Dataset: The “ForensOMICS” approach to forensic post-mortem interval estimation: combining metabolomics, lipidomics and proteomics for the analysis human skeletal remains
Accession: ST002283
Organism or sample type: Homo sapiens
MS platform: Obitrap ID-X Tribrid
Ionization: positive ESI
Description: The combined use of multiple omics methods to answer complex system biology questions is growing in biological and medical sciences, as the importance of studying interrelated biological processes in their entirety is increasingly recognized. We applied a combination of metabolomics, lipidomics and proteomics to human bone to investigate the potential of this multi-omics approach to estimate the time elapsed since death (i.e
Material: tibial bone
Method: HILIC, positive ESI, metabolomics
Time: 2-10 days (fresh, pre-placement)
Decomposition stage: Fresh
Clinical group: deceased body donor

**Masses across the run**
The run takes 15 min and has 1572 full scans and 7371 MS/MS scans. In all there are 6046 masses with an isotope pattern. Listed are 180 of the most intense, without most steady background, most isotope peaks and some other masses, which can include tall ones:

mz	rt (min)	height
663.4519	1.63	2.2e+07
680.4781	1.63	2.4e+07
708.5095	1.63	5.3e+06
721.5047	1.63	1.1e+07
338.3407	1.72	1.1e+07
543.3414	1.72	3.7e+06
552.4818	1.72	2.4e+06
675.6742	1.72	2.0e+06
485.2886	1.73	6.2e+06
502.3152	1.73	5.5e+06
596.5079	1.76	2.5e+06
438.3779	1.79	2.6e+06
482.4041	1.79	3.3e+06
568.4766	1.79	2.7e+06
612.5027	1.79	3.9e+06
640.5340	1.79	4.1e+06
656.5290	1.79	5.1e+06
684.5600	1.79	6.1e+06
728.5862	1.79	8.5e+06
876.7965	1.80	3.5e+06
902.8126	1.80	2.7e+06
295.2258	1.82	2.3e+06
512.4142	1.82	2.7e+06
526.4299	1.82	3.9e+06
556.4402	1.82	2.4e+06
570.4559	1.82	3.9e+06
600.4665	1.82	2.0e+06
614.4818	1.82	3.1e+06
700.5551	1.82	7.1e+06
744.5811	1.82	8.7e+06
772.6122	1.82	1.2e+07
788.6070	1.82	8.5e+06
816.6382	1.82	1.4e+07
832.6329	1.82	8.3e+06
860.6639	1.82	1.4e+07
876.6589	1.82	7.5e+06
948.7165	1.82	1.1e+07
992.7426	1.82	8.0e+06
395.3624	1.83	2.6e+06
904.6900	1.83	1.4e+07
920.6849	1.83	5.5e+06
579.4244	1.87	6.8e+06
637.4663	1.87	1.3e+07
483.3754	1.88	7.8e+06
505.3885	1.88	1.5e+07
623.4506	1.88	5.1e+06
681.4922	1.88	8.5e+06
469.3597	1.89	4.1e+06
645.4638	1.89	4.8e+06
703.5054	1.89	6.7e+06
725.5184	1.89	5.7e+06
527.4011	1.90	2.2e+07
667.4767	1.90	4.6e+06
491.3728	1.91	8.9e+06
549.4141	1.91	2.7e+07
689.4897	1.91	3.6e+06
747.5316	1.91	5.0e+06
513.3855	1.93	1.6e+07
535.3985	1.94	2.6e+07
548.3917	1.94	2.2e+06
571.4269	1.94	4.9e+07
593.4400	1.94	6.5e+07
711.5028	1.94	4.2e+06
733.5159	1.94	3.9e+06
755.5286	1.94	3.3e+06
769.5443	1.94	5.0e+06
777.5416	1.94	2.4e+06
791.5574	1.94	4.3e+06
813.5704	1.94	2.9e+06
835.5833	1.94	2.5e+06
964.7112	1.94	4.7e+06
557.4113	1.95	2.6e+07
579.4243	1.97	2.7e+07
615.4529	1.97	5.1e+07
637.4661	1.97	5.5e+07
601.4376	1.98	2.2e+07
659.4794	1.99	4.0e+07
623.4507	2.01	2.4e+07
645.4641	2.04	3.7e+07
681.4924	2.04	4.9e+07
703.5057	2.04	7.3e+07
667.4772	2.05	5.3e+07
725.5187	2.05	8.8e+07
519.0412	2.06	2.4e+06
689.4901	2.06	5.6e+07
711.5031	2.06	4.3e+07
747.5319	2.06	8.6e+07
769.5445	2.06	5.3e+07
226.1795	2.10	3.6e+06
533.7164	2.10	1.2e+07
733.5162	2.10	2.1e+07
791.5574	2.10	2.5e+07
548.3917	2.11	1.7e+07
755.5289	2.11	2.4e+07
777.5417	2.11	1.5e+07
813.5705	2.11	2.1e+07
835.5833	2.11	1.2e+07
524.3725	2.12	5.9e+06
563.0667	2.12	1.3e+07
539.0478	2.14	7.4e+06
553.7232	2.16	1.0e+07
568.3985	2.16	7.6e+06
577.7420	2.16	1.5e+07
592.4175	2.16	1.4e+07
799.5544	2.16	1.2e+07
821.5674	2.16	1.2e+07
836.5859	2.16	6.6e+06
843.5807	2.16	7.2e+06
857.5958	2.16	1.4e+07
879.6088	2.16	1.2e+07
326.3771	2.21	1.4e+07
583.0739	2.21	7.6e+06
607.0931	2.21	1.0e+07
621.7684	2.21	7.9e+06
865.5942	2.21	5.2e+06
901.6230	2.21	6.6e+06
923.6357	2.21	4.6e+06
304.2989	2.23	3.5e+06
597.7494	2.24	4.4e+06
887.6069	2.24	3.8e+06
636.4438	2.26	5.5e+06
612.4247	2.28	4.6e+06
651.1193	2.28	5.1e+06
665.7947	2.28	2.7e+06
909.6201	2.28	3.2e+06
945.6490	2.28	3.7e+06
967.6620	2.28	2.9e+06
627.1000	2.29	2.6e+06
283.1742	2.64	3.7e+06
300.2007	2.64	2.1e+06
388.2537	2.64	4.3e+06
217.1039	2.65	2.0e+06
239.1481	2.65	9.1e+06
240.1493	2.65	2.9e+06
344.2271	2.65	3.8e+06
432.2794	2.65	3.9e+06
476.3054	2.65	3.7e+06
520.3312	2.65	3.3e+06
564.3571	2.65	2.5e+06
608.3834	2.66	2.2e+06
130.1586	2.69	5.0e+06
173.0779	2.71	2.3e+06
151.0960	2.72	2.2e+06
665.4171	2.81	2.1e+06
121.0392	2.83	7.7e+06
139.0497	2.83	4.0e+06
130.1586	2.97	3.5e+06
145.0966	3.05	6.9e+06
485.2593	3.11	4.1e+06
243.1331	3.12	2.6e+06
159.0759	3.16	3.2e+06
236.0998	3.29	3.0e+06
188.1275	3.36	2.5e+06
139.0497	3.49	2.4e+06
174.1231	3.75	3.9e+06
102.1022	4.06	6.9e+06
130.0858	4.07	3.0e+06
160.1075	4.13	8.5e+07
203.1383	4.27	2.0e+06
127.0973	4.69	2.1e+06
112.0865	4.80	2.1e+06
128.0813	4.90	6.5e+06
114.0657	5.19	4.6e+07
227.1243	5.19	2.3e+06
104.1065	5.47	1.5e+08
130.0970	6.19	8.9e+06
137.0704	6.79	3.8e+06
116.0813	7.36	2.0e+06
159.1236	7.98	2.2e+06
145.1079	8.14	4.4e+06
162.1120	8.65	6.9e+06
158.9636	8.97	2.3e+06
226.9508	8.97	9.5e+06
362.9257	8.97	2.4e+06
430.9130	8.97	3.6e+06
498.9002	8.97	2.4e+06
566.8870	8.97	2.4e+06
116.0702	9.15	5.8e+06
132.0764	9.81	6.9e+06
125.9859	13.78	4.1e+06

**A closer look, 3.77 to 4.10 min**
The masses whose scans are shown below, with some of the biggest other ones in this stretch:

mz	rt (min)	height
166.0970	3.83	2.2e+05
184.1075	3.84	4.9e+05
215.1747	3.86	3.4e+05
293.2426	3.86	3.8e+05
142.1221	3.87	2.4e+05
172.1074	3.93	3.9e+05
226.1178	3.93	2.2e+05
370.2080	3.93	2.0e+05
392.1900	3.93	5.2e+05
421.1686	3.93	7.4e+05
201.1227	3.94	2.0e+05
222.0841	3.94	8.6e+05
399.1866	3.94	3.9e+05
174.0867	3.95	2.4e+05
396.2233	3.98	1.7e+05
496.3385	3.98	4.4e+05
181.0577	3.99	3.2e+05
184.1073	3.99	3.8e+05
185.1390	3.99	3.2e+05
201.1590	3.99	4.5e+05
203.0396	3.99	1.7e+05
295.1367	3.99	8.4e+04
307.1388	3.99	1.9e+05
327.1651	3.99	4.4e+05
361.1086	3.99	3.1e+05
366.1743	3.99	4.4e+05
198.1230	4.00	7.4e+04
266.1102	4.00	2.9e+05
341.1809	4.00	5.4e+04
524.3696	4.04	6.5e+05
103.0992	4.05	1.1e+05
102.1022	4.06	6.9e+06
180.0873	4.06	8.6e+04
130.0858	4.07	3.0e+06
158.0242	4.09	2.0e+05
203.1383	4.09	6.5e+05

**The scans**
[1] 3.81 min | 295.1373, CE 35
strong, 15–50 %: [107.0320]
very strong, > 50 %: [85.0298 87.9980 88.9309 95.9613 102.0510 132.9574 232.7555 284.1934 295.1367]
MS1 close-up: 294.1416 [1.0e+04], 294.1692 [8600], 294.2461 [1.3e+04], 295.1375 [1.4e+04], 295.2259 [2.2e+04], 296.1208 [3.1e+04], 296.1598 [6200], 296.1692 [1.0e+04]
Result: Tentative composition C11H20N4NaO4+. This ion alone may not settle the call. Some main peaks are unassigned, so the spectrum may be mixed. The spectrum may be mixed.

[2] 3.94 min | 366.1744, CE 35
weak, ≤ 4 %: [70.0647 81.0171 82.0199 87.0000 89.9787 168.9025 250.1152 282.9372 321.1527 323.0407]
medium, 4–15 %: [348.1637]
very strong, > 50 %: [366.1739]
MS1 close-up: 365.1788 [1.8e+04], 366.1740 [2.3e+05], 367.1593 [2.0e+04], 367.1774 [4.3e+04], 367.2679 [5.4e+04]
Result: Neutral losses: H2O to 348.1637, CH3NO to 321.1527. No formula scored well. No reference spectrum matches.

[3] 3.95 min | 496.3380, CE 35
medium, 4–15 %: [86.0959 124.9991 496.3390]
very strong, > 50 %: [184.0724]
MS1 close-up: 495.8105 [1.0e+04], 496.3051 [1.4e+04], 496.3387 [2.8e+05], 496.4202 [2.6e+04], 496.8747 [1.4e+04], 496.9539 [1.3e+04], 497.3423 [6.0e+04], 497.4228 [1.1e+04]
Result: Composition C24H51NO7P+; not identified further. Confidence 1.00.
Peaks: m/z 86.0959 C5H12N+; m/z 124.9991 C2H6O4P+; m/z 184.0724 C5H15NO4P+; m/z 496.3390 C24H51NO7P+ precursor

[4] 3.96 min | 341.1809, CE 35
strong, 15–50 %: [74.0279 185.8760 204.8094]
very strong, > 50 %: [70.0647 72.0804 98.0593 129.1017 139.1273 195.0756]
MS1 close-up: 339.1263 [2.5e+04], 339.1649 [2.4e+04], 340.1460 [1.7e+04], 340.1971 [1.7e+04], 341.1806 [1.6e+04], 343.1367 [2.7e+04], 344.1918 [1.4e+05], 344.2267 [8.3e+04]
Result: Tentative composition C15H25N4O5+. This ion alone may not settle the call. Confidence 0.73.
Peaks: m/z 70.0647 C4H8N+; m/z 72.0804 C4H10N+; m/z 98.0593 C5H8NO+; m/z 129.1017 C6H13N2O+; m/z 195.0756 C9H11N2O3+

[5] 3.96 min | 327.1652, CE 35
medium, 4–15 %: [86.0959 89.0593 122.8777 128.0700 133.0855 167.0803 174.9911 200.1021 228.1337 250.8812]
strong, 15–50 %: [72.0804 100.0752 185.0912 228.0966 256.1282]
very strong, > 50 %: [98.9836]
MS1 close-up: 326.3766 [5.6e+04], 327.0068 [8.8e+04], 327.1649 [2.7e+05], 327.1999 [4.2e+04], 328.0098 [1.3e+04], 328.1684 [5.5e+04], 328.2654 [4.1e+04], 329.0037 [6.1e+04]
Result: No formula scored well. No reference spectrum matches.

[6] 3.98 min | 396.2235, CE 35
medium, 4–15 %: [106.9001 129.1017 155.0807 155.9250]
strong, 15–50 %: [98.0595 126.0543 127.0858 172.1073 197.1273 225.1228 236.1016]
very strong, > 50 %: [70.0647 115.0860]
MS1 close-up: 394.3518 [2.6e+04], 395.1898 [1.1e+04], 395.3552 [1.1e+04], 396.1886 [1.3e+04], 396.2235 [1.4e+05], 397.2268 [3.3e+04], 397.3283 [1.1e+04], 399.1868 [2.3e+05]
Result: Ion C18H30N5O5+, likely [M+H]+ of C18H29N5O5; structure open. Confidence 0.93.
Peaks: m/z 70.0647 C4H8N+; m/z 98.0595 C5H8NO+; m/z 115.0860 C5H11N2O+; m/z 126.0543 C6H8NO2+; m/z 127.0858 C6H11N2O+; m/z 129.1017 C6H13N2O+; m/z 155.0807 C7H11N2O2+; m/z 172.1073 C7H14N3O2+; m/z 197.1273 C10H17N2O2+; m/z 225.1228 C11H17N2O3+; m/z 236.1016 C11H14N3O3+

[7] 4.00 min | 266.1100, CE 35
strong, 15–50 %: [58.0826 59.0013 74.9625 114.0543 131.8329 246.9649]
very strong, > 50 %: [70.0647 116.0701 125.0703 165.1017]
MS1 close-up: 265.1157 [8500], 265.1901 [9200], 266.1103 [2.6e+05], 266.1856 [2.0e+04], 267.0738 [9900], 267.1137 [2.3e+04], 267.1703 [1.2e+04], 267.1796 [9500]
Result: Composition C10H17N3NaO4+; not identified further. This ion alone may not settle the call. Confidence 0.96.
Peaks: m/z 70.0647 C4H8N+; m/z 114.0543 C5H8NO2+; m/z 116.0701 C5H10NO2+; m/z 125.0703 C6H9N2O+; m/z 165.1017 C9H13N2O+

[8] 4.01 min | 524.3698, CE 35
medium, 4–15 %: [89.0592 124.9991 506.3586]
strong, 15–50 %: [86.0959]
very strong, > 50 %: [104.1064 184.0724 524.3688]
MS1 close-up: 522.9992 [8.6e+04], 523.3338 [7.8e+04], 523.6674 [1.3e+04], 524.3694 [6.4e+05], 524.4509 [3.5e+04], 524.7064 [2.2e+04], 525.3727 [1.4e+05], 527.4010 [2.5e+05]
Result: Lipid: LPC 18:0 (C26H54NO7P, [M+H]+).
Peaks: m/z 86.0959 C5H12N+; m/z 104.1064 C5H14NO+; m/z 124.9991 C2H6O4P+; m/z 184.0724 C5H15NO4P+; m/z 506.3586 C26H53NO6P+ (loss of H2O); m/z 524.3688 C26H55NO7P+ precursor

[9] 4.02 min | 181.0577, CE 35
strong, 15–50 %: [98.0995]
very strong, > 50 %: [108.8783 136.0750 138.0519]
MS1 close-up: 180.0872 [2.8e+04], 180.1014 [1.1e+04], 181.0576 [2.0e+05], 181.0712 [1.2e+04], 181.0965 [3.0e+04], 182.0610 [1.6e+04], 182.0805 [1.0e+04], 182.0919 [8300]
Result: Composition C6H10N2NaO3+; not identified further. This ion alone may not settle the call. Some main peaks are unassigned, so the spectrum may be mixed.

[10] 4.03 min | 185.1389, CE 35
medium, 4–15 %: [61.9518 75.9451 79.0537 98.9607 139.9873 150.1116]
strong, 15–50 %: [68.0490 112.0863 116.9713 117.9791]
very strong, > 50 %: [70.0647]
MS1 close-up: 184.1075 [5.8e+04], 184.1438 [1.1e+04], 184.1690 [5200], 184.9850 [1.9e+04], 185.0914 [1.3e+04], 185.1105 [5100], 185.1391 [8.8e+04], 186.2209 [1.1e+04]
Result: Composition C8H17N4O+; not identified further. Confidence 0.97.
Peaks: m/z 68.0490 C4H6N+; m/z 70.0647 C4H8N+; m/z 79.0537 C6H7+; m/z 112.0863 C5H10N3+ (loss of C3H7NO)

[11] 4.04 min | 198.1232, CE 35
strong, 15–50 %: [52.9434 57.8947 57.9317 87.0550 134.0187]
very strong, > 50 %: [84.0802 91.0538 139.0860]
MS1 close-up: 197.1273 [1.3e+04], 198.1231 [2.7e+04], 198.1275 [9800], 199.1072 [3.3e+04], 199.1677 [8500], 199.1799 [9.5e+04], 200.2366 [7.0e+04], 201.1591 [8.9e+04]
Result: Composition C9H16N3O2+; not identified further. Confidence 0.99.
Peaks: m/z 84.0802 C5H10N+; m/z 87.0550 C3H7N2O+; m/z 91.0538 C7H7+; m/z 139.0860 C7H11N2O+ (loss of C2H5NO)

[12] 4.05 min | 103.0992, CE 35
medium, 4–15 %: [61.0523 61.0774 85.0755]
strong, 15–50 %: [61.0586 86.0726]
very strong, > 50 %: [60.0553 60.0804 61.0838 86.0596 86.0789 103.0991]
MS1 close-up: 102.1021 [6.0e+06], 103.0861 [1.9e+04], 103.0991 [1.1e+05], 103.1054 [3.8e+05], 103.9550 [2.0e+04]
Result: No formula scored well. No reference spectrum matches. The spectrum may be mixed.

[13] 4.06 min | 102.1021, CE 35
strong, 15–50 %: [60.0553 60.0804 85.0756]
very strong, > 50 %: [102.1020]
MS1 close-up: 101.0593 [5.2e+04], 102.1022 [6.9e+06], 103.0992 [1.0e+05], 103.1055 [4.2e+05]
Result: Composition C4H12N3+; not identified further. Confidence 1.00. Likely class: Organonitrogen compounds.
Peaks: m/z 60.0804 C3H10N+ (loss of CH2N2); m/z 85.0756 C4H9N2+ (loss of NH3); m/z 102.1020 C4H12N3+ precursor

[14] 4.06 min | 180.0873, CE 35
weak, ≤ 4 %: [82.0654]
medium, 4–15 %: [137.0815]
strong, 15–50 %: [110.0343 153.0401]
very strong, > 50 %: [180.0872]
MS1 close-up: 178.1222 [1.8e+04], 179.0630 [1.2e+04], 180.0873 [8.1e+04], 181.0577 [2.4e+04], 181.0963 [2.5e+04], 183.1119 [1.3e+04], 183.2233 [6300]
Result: Ion C7H10N5O+, likely [M+H]+ of C7H9N5O; structure open. Confidence 0.93.
Candidates for C7H9N5O [M+H]+, with the chance of each: 22% CN(C)c1nc2nc[nH]c2c(=O)[nH]1; 78% not listed
Peaks: m/z 82.0654 C5H8N+ (loss of C2H2N4O); m/z 110.0343 C4H4N3O+ (loss of C3H6N2); m/z 137.0815 C6H9N4+ (loss of HNCO); m/z 180.0872 C7H10N5O+ precursor

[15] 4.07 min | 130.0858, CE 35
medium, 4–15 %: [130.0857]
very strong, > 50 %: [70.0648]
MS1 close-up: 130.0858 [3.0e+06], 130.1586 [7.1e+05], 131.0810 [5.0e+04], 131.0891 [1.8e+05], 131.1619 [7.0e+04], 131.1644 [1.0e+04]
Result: Composition C6H12NO2+; not identified further. This scan alone may not settle the call. Confidence 0.98.
Candidates for C6H11NO2 [M+H]+, with the chance of each: 26% Methyl D-prolinate, COC(=O)C1CCCN1; 4% O=C(O)CC1CCCN1; 70% not listed
Peaks: m/z 70.0648 C4H8N+ (loss of C2H4O2); m/z 130.0857 C6H12NO2+ precursor

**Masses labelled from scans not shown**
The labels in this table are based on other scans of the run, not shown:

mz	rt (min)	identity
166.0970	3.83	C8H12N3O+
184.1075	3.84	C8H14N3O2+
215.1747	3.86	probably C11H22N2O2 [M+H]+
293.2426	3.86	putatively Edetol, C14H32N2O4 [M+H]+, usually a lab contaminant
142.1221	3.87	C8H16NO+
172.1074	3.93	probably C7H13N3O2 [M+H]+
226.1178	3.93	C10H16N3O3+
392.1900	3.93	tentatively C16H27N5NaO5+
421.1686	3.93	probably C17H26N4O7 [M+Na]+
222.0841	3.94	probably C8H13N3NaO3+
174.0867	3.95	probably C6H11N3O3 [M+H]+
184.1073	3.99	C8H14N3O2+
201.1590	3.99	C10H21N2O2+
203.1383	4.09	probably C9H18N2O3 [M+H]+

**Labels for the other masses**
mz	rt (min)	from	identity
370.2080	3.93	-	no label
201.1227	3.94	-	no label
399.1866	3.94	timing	probably [M+H]+ of the molecule that gives 421.1686 (C17H26N4O7)
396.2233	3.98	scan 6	probably C18H29N5O5 [M+H]+
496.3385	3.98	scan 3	C24H51NO7P+
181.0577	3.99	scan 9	probably C6H10N2NaO3+ (the spectrum may be mixed)
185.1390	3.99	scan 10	C8H17N4O+
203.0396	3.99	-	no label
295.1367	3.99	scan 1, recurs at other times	tentatively C11H20N4NaO4+ (the spectrum may be mixed) (perhaps background, or a peak's tail)
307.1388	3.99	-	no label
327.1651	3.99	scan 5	no label
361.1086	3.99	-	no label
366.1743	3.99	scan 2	no label
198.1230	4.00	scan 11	C9H16N3O2+
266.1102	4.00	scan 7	probably C10H17N3NaO4+
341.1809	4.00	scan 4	tentatively C15H25N4O5+
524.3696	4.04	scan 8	LPC 18:0, C26H54NO7P [M+H]+
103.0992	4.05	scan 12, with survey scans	probably an isotope peak of 102.1022
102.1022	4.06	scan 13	C4H12N3+
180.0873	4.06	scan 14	probably C7H9N5O [M+H]+
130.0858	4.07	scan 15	probably C6H12NO2+
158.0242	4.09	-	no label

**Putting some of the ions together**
- At 3.93 min, 2 masses probably come from one molecule, C17H26N4O7: 421.1686 [M+Na]+ and 399.1866 [M+H]+.